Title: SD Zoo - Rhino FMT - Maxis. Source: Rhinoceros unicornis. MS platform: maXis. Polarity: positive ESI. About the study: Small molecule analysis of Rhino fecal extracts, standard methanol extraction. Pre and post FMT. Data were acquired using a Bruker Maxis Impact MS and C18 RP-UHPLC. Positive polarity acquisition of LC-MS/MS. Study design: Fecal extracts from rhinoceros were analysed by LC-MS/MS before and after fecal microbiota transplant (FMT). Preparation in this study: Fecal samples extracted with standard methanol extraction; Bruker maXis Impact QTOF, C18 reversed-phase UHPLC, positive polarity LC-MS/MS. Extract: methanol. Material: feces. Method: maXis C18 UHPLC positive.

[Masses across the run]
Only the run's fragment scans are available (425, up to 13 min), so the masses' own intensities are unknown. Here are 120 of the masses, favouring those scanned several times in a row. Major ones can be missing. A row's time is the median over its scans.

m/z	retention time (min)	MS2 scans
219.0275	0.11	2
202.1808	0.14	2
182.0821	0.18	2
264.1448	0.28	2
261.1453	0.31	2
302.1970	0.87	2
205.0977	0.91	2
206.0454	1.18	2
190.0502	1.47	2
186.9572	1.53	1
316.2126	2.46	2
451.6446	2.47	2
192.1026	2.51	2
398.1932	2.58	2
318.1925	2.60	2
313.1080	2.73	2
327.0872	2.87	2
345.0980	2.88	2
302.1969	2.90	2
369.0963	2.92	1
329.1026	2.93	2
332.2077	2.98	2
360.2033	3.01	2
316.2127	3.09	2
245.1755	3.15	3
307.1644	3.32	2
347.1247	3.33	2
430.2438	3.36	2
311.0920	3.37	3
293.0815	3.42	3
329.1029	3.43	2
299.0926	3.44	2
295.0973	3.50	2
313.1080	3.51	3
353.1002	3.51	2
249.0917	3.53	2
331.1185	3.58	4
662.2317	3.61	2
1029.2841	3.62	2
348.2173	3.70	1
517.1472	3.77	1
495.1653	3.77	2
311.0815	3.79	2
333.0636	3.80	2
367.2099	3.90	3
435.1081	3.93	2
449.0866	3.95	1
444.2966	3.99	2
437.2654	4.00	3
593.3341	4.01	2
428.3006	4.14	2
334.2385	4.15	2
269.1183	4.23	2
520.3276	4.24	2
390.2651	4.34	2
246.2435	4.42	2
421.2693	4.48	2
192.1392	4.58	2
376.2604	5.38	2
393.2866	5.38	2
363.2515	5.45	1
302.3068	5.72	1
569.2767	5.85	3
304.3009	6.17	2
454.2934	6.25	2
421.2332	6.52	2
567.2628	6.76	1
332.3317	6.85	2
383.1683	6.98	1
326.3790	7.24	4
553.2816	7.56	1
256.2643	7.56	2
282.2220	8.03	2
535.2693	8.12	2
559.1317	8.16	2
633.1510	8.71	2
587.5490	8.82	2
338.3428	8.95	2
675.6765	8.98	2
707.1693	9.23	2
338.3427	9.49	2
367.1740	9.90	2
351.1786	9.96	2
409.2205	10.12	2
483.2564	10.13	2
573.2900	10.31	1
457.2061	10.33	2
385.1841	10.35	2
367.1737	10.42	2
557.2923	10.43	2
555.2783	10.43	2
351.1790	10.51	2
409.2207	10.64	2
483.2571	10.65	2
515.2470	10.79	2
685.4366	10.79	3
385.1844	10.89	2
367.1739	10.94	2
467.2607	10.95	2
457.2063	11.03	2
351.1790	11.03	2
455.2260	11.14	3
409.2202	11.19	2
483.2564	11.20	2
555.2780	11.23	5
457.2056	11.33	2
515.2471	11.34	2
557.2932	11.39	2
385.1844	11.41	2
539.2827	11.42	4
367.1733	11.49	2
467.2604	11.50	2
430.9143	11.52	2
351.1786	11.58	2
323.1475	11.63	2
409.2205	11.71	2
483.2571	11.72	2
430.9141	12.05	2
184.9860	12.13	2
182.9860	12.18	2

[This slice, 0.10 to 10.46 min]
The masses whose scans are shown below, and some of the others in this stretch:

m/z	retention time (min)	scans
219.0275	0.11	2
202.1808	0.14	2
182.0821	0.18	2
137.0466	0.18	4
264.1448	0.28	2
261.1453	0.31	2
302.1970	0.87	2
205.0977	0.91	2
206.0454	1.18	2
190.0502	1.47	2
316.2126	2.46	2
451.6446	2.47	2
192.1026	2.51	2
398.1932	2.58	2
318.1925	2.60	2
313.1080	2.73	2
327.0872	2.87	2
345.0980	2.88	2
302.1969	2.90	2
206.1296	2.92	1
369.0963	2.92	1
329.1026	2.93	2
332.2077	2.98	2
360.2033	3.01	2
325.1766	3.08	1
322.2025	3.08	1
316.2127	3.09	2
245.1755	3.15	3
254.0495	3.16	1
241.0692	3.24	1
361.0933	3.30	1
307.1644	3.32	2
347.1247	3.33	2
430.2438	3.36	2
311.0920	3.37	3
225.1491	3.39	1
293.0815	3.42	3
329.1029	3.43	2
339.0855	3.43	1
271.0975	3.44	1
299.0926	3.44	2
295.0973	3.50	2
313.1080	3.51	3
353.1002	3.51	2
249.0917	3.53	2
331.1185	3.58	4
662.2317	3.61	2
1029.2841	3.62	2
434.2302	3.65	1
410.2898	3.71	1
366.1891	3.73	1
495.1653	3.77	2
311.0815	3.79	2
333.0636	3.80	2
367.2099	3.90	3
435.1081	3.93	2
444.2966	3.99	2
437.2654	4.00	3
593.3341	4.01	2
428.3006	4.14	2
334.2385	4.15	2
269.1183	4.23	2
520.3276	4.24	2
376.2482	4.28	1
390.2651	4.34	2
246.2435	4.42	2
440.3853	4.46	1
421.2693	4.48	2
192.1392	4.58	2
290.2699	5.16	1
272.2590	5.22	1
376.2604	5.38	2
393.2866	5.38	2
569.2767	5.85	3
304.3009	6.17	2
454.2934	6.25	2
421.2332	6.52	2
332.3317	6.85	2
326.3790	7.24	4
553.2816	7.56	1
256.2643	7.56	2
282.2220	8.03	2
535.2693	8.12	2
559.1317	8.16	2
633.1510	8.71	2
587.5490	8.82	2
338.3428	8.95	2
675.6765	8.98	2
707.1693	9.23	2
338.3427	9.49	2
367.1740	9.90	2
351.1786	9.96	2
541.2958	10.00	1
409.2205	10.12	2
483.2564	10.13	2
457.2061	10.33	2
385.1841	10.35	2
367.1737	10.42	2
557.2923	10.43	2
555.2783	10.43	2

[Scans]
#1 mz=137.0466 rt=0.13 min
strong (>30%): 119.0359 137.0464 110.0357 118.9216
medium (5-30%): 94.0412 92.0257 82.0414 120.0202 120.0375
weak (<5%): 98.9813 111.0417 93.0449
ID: C5H5N4O+; most likely C5H4N4O as [M+H]+. No structure assigned.
Peak assignments:
- 82.0414: C3H4N3+
- 92.0257: C4H2N3+
- 94.0412: C4H4N3+
- 110.0357: C4H4N3O+
- 119.0359: C5H3N4+
- 137.0464: precursor

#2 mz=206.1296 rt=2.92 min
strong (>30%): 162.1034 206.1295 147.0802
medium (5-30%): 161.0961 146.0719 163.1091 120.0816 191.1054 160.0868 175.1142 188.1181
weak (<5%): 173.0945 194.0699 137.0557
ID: [M+H]+ of C11H15N3O; best candidate, uncertain: 2-(2-amino-5,6-dimethylbenzimidazol-1-yl)ethanol, Cc1cc2nc(N)n(CCO)c2cc1C.
Candidates for C11H15N3O [M+H]+, with the chance of each:
- 2-(2-amino-5,6-dimethylbenzimidazol-1-yl)ethanol, Cc1cc2nc(N)n(CCO)c2cc1C 68%
- other 32%
Peak assignments:
- 120.0816: C8H10N+
- 146.0719: C8H8N3+
- 147.0802: C10H11O+
- 160.0868: C9H10N3+
- 162.1034: C9H12N3+
- 188.1181: C11H14N3+
- 206.1295: precursor

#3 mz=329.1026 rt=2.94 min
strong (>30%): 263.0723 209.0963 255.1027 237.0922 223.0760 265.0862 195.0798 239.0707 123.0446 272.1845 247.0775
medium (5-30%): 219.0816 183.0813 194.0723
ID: Losses from the precursor: CH2O2 + H2O to 265.0862, C2H2O3 to 255.1027. Formula candidates: C18H17O6+ 0.81; C10H21N2O8S+ 0.09. Assuming C18H17O6+: peaks explained: 265.0862 C17H13O3+, 263.0723 C17H11O3+, 255.1027 C16H15O3+, 247.0775 C17H11O2+, 239.0707 C15H11O3+, 237.0922 C16H13O2+, 223.0760 C15H11O2+, 219.0816 C16H11O+, 209.0963 C15H13O+, 195.0798 C14H11O+, 183.0813 C13H11O+.

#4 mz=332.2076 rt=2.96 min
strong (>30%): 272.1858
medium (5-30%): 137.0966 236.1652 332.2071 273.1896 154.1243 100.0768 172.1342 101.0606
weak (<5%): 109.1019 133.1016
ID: C16H30NO6+; most likely C16H29NO6 as [M+H]+. No structure assigned.
Peak assignments:
- 100.0768: C5H10NO+
- 101.0606: C5H9O2+
- 109.1019: C8H13+
- 137.0966: C9H13O+
- 154.1243: C9H16NO+
- 172.1342: C9H18NO2+
- 236.1652: C14H22NO2+
- 272.1858: C14H26NO4+

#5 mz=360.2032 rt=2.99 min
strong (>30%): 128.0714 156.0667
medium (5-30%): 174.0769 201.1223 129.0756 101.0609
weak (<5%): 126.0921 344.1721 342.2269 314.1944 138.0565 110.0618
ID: C17H30NO7+; most likely C17H29NO7 as [M+H]+. No structure assigned.
Peak assignments:
- 101.0609: C5H9O2+
- 126.0921: C7H12NO+
- 128.0714: C6H10NO2+
- 156.0667: C7H10NO3+
- 174.0769: C7H12NO4+
- 344.1721: C16H26NO7+

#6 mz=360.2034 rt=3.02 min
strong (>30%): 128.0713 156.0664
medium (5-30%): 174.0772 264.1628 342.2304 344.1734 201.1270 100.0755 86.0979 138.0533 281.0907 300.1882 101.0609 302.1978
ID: C17H30NO7+; most likely C17H29NO7 as [M+H]+. No structure assigned. This scan alone may not settle the call.
Peak assignments:
- 86.0979: C5H12N+
- 100.0755: C5H10NO+
- 101.0609: C5H9O2+
- 128.0713: C6H10NO2+
- 156.0664: C7H10NO3+
- 174.0772: C7H12NO4+
- 201.1270: C14H17O+
- 264.1628: C15H22NO3+
- 302.1978: C15H28NO5+
- 344.1734: C16H26NO7+

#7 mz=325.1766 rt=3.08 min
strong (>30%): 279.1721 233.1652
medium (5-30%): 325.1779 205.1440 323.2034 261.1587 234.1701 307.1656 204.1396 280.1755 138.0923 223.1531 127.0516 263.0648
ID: C16H25N2O5+; most likely C16H24N2O5 as [M+H]+. No structure assigned.
Peak assignments:
- 127.0516: C5H7N2O2+
- 138.0923: C8H12NO+
- 204.1396: C13H18NO+
- 205.1440: C10H21O4+
- 233.1652: C14H21N2O+
- 279.1721: C15H23N2O3+
- 307.1656: C16H23N2O4+
- 325.1779: precursor

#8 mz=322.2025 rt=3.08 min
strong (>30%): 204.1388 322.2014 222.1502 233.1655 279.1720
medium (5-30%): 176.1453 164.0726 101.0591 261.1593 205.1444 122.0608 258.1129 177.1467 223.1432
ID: Ion formula probably C18H28NO4+.
Peak assignments:
- 101.0591: C5H9O2+
- 122.0608: C7H8NO+
- 164.0726: C9H10NO2+
- 176.1453: C12H18N+
- 204.1388: C13H18NO+
- 222.1502: C13H20NO2+
- 322.2014: precursor

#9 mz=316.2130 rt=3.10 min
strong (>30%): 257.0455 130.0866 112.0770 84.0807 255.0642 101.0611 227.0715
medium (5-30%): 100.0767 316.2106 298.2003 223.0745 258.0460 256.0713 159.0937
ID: Ion formula probably C16H30NO5+.

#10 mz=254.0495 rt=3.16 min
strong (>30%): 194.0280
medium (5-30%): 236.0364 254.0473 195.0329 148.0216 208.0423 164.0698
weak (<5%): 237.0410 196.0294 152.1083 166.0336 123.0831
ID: C11H12NO4S+; most likely C11H11NO4S as [M+H]+. No structure assigned.
Peak assignments:
- 148.0216: C8H6NS+
- 164.0698: C9H10NO2+
- 194.0280: C9H8NO2S+
- 208.0423: C10H10NO2S+
- 236.0364: C11H10NO3S+
- 254.0473: precursor

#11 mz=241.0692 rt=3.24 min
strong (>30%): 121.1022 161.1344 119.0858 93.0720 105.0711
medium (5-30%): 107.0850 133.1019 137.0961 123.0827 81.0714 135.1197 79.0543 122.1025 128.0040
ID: Fragments with one fitting formula: 123.0827 C8H11O+, 93.0720 C7H9+, 81.0714 C6H9+.

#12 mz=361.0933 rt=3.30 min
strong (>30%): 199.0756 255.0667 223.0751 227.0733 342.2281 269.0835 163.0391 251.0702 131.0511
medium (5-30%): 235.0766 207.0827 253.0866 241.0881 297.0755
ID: Ion formula probably C18H17O8+.
Peak assignments:
- 131.0511: C9H7O+
- 163.0391: C9H7O3+
- 199.0756: C13H11O2+
- 207.0827: C15H11O+
- 223.0751: C15H11O2+
- 227.0733: C14H11O3+
- 235.0766: C16H11O2+
- 241.0881: C15H13O3+
- 251.0702: C16H11O3+
- 253.0866: C16H13O3+
- 255.0667: C15H11O4+
- 269.0835: C16H13O4+
- 297.0755: C17H13O5+

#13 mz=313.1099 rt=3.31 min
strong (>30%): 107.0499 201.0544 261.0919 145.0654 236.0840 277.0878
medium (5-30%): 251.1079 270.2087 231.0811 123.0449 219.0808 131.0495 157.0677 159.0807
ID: C18H17O5+; most likely C18H16O5 as [M+H]+. No structure assigned.
Peak assignments:
- 107.0499: C7H7O+
- 131.0495: C9H7O+
- 145.0654: C10H9O+
- 159.0807: C11H11O+
- 201.0544: C12H9O3+
- 219.0808: C16H11O+
- 231.0811: C17H11O+
- 251.1079: C17H15O2+
- 277.0878: C18H13O3+

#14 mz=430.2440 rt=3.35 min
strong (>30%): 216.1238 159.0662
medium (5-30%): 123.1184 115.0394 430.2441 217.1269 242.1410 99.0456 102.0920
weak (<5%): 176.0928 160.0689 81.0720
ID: Likely COC(=O)CCC(=O)OCCN1C(C)(C)CC(OC(=O)CCC(=O)OC)CC1(C)C (C21H35NO8, [M+H]+).
Candidates for C21H35NO8 [M+H]+, with the chance of each:
- COC(=O)CCC(=O)OCCN1C(C)(C)CC(OC(=O)CCC(=O)OC)CC1(C)C 78%
- other 22%
Peak assignments:
- 99.0456: C5H7O2+
- 102.0920: C5H12NO+
- 115.0394: C5H7O3+ (*C(=O)CCC(=O)OC)
- 123.1184: C9H15+
- 159.0662: C7H11O4+ (*CCOC(=O)CCC(=O)OC)
- 216.1238: C10H18NO4+
- 242.1410: C12H20NO4+
- 430.2441: precursor

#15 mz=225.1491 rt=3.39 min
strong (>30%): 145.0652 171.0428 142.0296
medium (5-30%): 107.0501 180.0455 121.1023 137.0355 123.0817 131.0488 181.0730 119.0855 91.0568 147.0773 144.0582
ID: Ion formula probably C13H21O3+.

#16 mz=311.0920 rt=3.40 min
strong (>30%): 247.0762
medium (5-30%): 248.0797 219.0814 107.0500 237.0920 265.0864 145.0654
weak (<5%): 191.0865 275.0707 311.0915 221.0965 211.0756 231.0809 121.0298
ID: C18H15O5+; most likely C18H14O5 as [M+H]+. No structure assigned.
Peak assignments:
- 107.0500: C7H7O+
- 145.0654: C10H9O+
- 191.0865: C15H11+
- 219.0814: C16H11O+
- 237.0920: C16H13O2+
- 247.0762: C17H11O2+
- 265.0864: C17H13O3+
- 275.0707: C18H11O3+
- 311.0915: precursor

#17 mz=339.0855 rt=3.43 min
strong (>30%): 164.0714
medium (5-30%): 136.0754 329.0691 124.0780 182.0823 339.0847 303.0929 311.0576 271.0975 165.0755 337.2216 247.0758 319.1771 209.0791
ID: Ion formula probably C17H16NaO6+. Another ion of the same compound would help confirm this. Some main peaks are unassigned, so the spectrum may be mixed.

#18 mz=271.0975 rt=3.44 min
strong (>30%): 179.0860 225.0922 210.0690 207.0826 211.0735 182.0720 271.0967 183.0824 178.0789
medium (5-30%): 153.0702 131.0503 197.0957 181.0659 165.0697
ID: C16H15O4+; most likely C16H14O4 as [M+H]+. No structure assigned.
Peak assignments:
- 131.0503: C9H7O+
- 153.0702: C12H9+
- 165.0697: C13H9+
- 179.0860: C14H11+
- 181.0659: C13H9O+
- 183.0824: C13H11O+
- 197.0957: C14H13O+
- 207.0826: C15H11O+
- 225.0922: C15H13O2+
- 271.0967: precursor

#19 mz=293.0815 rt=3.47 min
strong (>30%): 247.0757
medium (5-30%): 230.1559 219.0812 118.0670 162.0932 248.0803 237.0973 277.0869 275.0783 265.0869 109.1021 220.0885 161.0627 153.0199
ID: Comes out with scan 16, and together they fit one molecule, C18H14O5, as [M+H]+ there and [M+H-H2O]+ here. So this ion is probably C18H13O4+.
Candidates for C18H12O4 [M+H]+, with the chance of each:
- Przewaquinone B, Cc1cccc2c3c(ccc12)-c1occ(CO)c1C(=O)C3=O 21%
- other 79%
Peak assignments:
- 153.0199: C7H5O4+
- 219.0812: C16H11O+
- 247.0757: C17H11O2+
- 265.0869: C17H13O3+

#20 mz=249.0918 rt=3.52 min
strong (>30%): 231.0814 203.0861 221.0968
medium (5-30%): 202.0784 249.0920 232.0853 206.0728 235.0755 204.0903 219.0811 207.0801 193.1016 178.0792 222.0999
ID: C17H13O2+; most likely C17H12O2 as [M+H]+. No structure assigned.
Candidates for C17H12O2 [M+H]+, with the chance of each:
- 3,3'-spirobi[indene]-4,4'-diol, Oc1cccc2c1C1(C=C2)C=Cc2cccc(O)c21 8%
- 10,12-dihydrobenzo[b]xanthen-9-one, O=C1C=Cc2cc3c(cc2C1)Cc1ccccc1O3 6%
- other 86%
Peak assignments:
- 193.1016: C15H13+
- 203.0861: C16H11+
- 207.0801: C15H11O+
- 219.0811: C16H11O+
- 221.0968: C16H13O+
- 231.0814: C17H11O+
- 235.0755: C16H11O2+
- 249.0920: precursor

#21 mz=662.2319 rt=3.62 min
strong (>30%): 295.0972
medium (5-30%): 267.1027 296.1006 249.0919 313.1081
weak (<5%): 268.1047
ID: Formula candidates: C28H40NO17+ 0.49.

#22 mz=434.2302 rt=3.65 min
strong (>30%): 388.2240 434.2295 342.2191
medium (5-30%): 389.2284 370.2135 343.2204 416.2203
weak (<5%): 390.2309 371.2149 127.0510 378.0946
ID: Ion formula probably C22H32N3O6+. This scan alone may not settle the call.
Peak assignments:
- 127.0510: C5H7N2O2+
- 342.2191: C20H28N3O2+
- 370.2135: C21H28N3O3+
- 388.2240: C21H30N3O4+
- 416.2203: C22H30N3O5+
- 434.2295: precursor

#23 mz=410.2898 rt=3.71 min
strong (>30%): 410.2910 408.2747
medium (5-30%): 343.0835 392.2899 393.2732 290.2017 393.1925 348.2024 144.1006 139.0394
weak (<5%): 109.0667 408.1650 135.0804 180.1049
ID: Ion formula probably C23H40NO5+. This scan alone may not settle the call.

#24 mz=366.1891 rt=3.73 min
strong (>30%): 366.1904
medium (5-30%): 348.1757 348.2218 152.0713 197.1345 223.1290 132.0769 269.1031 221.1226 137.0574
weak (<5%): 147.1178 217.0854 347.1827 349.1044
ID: C17H29NNaO6+; most likely C17H29NO6 as [M+Na]+. No structure assigned. Another ion of the same compound would help confirm this.
Peak assignments:
- 137.0574: C6H10NaO2+
- 147.1178: C11H15+
- 152.0713: C8H10NO2+
- 197.1345: C15H17+
- 217.0854: C11H14NaO3+
- 223.1290: C11H20NaO3+
- 348.1757: C17H27NNaO5+
- 366.1904: precursor

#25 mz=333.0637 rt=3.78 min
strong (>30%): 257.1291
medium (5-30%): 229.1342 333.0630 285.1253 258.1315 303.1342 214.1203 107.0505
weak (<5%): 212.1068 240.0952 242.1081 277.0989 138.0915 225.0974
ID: Composition C12H14N4NaO4S+; not identified further. Another ion of the same compound would help confirm this. Some main peaks are unassigned, so the spectrum may be mixed.

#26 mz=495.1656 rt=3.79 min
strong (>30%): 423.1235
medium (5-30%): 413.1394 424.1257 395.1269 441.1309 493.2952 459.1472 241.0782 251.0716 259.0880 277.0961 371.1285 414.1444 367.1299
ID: Ion formula probably C27H27O9+.
Peak assignments:
- 251.0716: C16H11O3+
- 277.0961: C11H17O8+
- 371.1285: C24H19O4+
- 395.1269: C26H19O4+
- 413.1394: C26H21O5+
- 423.1235: C27H19O5+
- 441.1309: C27H21O6+
- 459.1472: C27H23O7+

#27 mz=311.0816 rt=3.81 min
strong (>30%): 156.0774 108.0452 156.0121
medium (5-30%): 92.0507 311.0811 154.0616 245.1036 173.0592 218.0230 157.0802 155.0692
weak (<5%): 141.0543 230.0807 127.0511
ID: Likely Sulfadimethoxine, COc1cc(NS(=O)(=O)c2ccc(N)cc2)nc(OC)n1 (C12H14N4O4S, [M+H]+).
Candidates for C12H14N4O4S [M+H]+, with the chance of each:
- Sulfadimethoxine, COc1cc(NS(=O)(=O)c2ccc(N)cc2)nc(OC)n1 79%
- sulphamoprine, COc1cc(OC)nc(NS(=O)(=O)c2ccc(N)cc2)n1 9%
- Sulfadoxine, COc1ncnc(NS(=O)(=O)c2ccc(N)cc2)c1OC 5%
- other 7%
Peak assignments:
- 92.0507: C6H6N+ (*c1ccc(N)cc1)
- 108.0452: C6H6NO+
- 127.0511: C5H7N2O2+
- 141.0543: C7H9O3+
- 154.0616: C6H8N3O2+ (*Nc1cc(OC)nc(OC)n1)
- 156.0121: C6H6NO2S+ (*S(=O)(=O)c1ccc(N)cc1)
- 156.0774: C6H10N3O2+ (*Nc1cc(OC)nc(OC)n1)
- 245.1036: C12H13N4O2+
- 311.0811: precursor

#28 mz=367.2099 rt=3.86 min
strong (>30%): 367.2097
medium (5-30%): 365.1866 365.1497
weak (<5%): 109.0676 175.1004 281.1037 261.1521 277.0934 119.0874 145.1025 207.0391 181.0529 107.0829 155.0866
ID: Ion formula probably C18H32NaO6+. This scan alone may not settle the call.

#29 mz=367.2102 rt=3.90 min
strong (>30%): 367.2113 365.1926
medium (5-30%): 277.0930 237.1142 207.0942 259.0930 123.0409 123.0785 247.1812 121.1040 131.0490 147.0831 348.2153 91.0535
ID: Ion formula probably C18H32NaO6+. This scan alone may not settle the call.

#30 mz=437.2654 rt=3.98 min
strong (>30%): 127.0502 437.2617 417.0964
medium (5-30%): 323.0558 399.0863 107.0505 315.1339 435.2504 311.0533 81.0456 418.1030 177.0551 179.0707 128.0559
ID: Ion formula probably C23H37N2O6+. This scan alone may not settle the call.
Peak assignments:
- 81.0456: C4H5N2+
- 107.0505: C7H7O+
- 127.0502: C5H7N2O2+
- 177.0551: C10H9O3+
- 179.0707: C10H11O3+
- 437.2617: precursor

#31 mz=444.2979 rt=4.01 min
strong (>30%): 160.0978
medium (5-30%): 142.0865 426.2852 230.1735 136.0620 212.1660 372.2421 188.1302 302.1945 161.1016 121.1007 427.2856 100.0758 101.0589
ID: Losses from the precursor: H2O to 426.2852. Formula candidates: C23H42NO7+ 0.74. The first would be C23H41NO7 as [M+H]+. Assuming C23H42NO7+: assigned ions: 426.2852 C23H40NO6+, 372.2421 C19H34NO6+, 302.1945 C15H28NO5+, 230.1735 C12H24NO3+, 212.1660 C12H22NO2+, 188.1302 C9H18NO3+, 160.0978 C7H14NO3+, 142.0865 C7H12NO2+, 136.0620 C4H10NO4+, 121.1007 C9H13+, 101.0589 C5H9O2+, 100.0758 C5H10NO+.

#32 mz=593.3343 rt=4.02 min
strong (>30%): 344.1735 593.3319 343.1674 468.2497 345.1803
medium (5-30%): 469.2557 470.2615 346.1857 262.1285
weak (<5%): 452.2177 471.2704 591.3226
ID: C33H45N4O6+; most likely C33H44N4O6 as [M+H]+. No structure assigned. Class: Tetrapyrroles and derivatives.
Candidates for C33H44N4O6 [M+H]+, with the chance of each:
- CCC1=C(C)C(=O)NC1CC1=NC(=Cc2[nH]c(CC3NC(=O)C(CC)C3C)c(C)c2CCC(=O)O)C(CCC(=O)O)=C1C (in silico) 12%
- CCC=C(C)C(Cc1[nH]c(C=C2N=C(CC3NC(=O)C(C)=C3CC)C(C)=C2CCC(=O)O)c(CCC(=O)O)c1C)NC=O 4%
- other 84%
Peak assignments:
- 262.1285: C11H20NO6+
- 452.2177: C25H30N3O5+
- 468.2497: C26H34N3O5+
- 470.2615: C27H36NO6+
- 593.3319: precursor

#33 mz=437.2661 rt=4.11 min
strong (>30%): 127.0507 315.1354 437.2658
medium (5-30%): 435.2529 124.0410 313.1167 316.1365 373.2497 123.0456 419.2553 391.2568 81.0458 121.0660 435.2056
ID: Ion formula probably C23H37N2O6+. This scan alone may not settle the call.
Peak assignments:
- 81.0458: C4H5N2+
- 121.0660: C8H9O+
- 124.0410: C6H6NO2+
- 127.0507: C5H7N2O2+
- 373.2497: C22H33N2O3+
- 391.2568: C22H35N2O4+
- 419.2553: C23H35N2O5+
- 437.2658: precursor

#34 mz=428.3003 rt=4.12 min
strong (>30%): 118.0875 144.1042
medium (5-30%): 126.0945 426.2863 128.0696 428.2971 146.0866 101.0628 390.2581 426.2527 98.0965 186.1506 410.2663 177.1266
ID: Composition C23H42NO6+; not identified further. This scan alone may not settle the call.
Peak assignments:
- 98.0965: C6H12N+
- 118.0875: C5H12NO2+
- 128.0696: C6H10NO2+
- 144.1042: C7H14NO2+
- 177.1266: C12H17O+
- 186.1506: C10H20NO2+

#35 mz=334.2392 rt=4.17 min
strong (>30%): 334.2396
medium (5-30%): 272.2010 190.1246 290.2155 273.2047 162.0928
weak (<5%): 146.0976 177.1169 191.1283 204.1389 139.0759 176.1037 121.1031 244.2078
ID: C20H32NO3+; most likely C20H31NO3 as [M+H]+. No structure assigned.
Peak assignments:
- 121.1031: C9H13+
- 139.0759: C8H11O2+
- 146.0976: C10H12N+
- 162.0928: C10H12NO+
- 190.1246: C12H16NO+
- 204.1389: C13H18NO+
- 244.2078: C17H26N+
- 272.2010: C18H26NO+
- 290.2155: C18H28NO2+
- 334.2396: precursor

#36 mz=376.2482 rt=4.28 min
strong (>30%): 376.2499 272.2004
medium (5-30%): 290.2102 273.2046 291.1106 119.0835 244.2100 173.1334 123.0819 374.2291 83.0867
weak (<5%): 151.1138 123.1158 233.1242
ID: Ion formula probably C22H34NO4+. This scan alone may not settle the call.
Peak assignments:
- 83.0867: C6H11+
- 123.0819: C8H11O+
- 123.1158: C9H15+
- 151.1138: C10H15O+
- 173.1334: C13H17+
- 244.2100: C17H26N+
- 272.2004: C18H26NO+
- 290.2102: C18H28NO2+
- 376.2499: precursor

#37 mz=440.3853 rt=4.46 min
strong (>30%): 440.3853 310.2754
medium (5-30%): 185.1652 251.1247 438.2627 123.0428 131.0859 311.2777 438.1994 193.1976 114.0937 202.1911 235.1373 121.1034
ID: Fragments with one fitting formula: 121.1034 C9H13+, 114.0937 C6H12NO+.

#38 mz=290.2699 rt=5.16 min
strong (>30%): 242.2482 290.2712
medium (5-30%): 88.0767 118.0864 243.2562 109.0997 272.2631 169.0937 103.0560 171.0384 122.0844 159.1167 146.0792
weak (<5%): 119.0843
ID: C16H36NO3+; most likely C16H35NO3 as [M+H]+. No structure assigned.
Candidates for C16H35NO3 [M+H]+, with the chance of each:
- N,N-bis(2-hydroxyethyl)dodecan-1-amine oxide, CCCCCCCCCCCC[N+]([O-])(CCO)CCO 46%
- other 54%
Peak assignments:
- 88.0767: C4H10NO+
- 118.0864: C5H12NO2+
- 119.0843: C9H11+
- 242.2482: C15H32NO+
- 290.2712: precursor

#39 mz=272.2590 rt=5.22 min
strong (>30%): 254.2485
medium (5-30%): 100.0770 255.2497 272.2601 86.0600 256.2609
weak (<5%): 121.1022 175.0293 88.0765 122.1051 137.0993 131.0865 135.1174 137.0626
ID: C16H34NO2+; most likely C16H33NO2 as [M+H]+. No structure assigned.
Candidates for C16H33NO2 [M+H]+, with the chance of each:
- CCCCCCCCCCCCN1CCOC(O)C1 (in silico) 11%
- other 89%
Peak assignments:
- 86.0600: C4H8NO+
- 100.0770: C5H10NO+
- 121.1022: C9H13+
- 254.2485: C16H32NO+
- 272.2601: precursor

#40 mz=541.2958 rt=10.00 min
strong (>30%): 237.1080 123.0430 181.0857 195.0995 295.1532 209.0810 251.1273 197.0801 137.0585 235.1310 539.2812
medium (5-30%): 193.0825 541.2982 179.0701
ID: Formula candidates: C27H45N2O7S+ 0.15.

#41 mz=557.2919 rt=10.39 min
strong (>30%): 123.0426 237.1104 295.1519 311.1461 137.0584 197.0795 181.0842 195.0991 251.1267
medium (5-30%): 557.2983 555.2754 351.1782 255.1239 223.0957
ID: Formula candidates: C26H46NaO11+ 0.08.

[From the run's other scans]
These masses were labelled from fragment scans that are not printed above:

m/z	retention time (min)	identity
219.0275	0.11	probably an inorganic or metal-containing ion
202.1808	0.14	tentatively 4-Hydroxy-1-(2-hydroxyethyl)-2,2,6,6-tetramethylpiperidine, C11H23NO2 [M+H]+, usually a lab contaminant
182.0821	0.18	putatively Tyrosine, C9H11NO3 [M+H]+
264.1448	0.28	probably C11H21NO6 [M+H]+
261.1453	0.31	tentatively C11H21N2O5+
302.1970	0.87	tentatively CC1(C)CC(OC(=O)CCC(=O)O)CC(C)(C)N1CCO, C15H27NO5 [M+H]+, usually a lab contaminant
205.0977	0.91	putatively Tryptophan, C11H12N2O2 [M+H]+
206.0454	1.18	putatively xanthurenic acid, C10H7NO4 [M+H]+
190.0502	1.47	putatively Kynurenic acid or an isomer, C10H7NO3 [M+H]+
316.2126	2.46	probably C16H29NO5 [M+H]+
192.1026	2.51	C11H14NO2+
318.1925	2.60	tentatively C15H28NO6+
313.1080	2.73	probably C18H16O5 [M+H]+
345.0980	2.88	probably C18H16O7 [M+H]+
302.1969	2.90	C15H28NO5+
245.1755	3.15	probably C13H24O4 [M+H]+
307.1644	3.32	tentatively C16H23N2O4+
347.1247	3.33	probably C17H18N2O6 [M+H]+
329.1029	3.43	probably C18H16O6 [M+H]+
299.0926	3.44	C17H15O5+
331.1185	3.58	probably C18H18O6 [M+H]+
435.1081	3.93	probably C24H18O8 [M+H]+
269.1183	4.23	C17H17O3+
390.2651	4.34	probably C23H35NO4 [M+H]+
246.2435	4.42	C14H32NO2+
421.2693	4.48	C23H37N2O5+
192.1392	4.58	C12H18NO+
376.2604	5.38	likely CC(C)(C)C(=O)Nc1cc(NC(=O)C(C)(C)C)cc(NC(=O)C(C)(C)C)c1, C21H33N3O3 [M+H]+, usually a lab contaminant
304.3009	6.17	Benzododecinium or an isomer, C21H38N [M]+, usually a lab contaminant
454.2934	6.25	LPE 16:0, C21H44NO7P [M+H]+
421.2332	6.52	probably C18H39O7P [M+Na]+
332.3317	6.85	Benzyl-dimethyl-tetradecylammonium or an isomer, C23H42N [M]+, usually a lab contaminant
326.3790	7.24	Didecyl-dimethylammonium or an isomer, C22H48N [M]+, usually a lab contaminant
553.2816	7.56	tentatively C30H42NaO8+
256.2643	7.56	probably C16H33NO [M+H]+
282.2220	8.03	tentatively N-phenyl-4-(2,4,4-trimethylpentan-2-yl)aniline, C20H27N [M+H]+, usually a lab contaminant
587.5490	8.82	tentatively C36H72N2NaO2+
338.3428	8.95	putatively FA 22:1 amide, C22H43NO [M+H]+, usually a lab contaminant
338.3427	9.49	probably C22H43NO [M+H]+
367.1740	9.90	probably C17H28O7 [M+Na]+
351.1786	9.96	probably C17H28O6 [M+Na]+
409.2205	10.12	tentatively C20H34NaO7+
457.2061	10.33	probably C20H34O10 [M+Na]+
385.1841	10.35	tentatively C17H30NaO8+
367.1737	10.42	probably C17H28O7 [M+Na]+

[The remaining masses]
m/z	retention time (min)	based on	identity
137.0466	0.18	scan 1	probably C5H4N4O [M+H]+
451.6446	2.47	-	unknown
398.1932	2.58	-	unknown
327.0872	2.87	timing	probably [M+H-H2O]+ of the molecule that gives 345.0980 (C18H16O7)
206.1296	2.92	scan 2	tentatively 2-(2-amino-5,6-dimethylbenzimidazol-1-yl)ethanol, C11H15N3O [M+H]+
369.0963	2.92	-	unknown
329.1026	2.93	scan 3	unknown
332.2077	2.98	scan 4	probably C16H29NO6 [M+H]+
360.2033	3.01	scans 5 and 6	probably C17H29NO7 [M+H]+
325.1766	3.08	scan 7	probably C16H24N2O5 [M+H]+
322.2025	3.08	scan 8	tentatively C18H28NO4+
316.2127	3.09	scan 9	tentatively C16H30NO5+
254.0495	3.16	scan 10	probably C11H11NO4S [M+H]+
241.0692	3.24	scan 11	unknown
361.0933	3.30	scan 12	tentatively C18H17O8+
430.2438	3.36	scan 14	likely COC(=O)CCC(=O)OCCN1C(C)(C)CC(OC(=O)CCC(=O)OC)CC1(C)C, C21H35NO8 [M+H]+, usually a lab contaminant
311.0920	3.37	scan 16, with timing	probably [M+H-H2O]+ of the molecule that gives 329.1029 (C18H16O6)
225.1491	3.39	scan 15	tentatively C13H21O3+
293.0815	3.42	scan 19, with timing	probably C18H12O4 [M+H]+, though it may just be [M+Na]+ of the molecule that gives 271.0975 (C16H14O4)
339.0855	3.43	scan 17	tentatively C17H16NaO6+ (the spectrum may be mixed)
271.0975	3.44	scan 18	probably C16H14O4 [M+H]+
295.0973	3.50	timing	probably [M+H-2H2O]+ of the molecule that gives 331.1185 (C18H18O6)
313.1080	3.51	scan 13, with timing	probably [M+H-H2O]+ of the molecule that gives 331.1185 (C18H18O6)
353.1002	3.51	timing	probably [M+Na]+ of the molecule that gives 331.1185 (C18H18O6)
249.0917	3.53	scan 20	probably C17H12O2 [M+H]+
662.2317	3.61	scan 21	unknown
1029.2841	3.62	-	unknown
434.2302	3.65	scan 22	tentatively C22H32N3O6+
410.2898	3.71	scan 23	tentatively C23H40NO5+
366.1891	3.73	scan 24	probably C17H29NO6 [M+Na]+
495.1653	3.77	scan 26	tentatively C27H27O9+
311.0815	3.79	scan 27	likely Sulfadimethoxine, C12H14N4O4S [M+H]+, often an added standard
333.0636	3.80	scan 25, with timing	probably [M+Na]+ of the molecule that gives 311.0815 (likely Sulfadimethoxine), often an added standard
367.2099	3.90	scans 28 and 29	tentatively C18H32NaO6+
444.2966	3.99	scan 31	unknown
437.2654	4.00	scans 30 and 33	tentatively C23H37N2O6+
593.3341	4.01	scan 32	probably C33H44N4O6 [M+H]+
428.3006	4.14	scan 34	probably C23H42NO6+
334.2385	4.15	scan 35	probably C20H31NO3 [M+H]+
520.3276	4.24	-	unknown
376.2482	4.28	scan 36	tentatively C22H34NO4+
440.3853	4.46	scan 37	unknown
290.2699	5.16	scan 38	probably C16H35NO3 [M+H]+
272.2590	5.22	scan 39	probably C16H33NO2 [M+H]+
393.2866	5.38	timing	probably [M+NH4]+ of the molecule that gives 376.2604 (C21H33N3O3), usually a lab contaminant
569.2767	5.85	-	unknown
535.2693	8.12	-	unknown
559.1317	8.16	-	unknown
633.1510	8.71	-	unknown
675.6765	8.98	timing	probably [2M+H]+ of the molecule that gives 338.3428 (putatively FA 22:1 amide), usually a lab contaminant
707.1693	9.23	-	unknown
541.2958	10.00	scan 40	unknown
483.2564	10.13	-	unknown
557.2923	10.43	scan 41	unknown
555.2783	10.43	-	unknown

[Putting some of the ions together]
- At 2.88 min, 2 masses probably come from one molecule, C18H16O7: 345.0980 [M+H]+ and 327.0872 [M+H-H2O]+.
- At 3.43 min, 2 masses probably come from one molecule, C18H16O6: 329.1029 [M+H]+ and 311.0920 [M+H-H2O]+.
- At 3.58 min, 4 masses probably come from one molecule, C18H18O6: 331.1185 [M+H]+, 353.1002 [M+Na]+, 313.1080 [M+H-H2O]+ and 295.0973 [M+H-2H2O]+.
- At 3.79 min, 2 masses probably come from one molecule, likely Sulfadimethoxine (C12H14N4O4S), often an added standard: 311.0815 [M+H]+ and 333.0636 [M+Na]+.
- At 5.38 min, 2 masses probably come from one molecule, likely CC(C)(C)C(=O)Nc1cc(NC(=O)C(C)(C)C)cc(NC(=O)C(C)(C)C)c1 (C21H33N3O3), usually a lab contaminant: 376.2604 [M+H]+ and 393.2866 [M+NH4]+.
- At 8.95 min, 2 masses probably come from one molecule, putatively FA 22:1 amide (C22H43NO), usually a lab contaminant: 338.3428 [M+H]+ and 675.6765 [2M+H]+.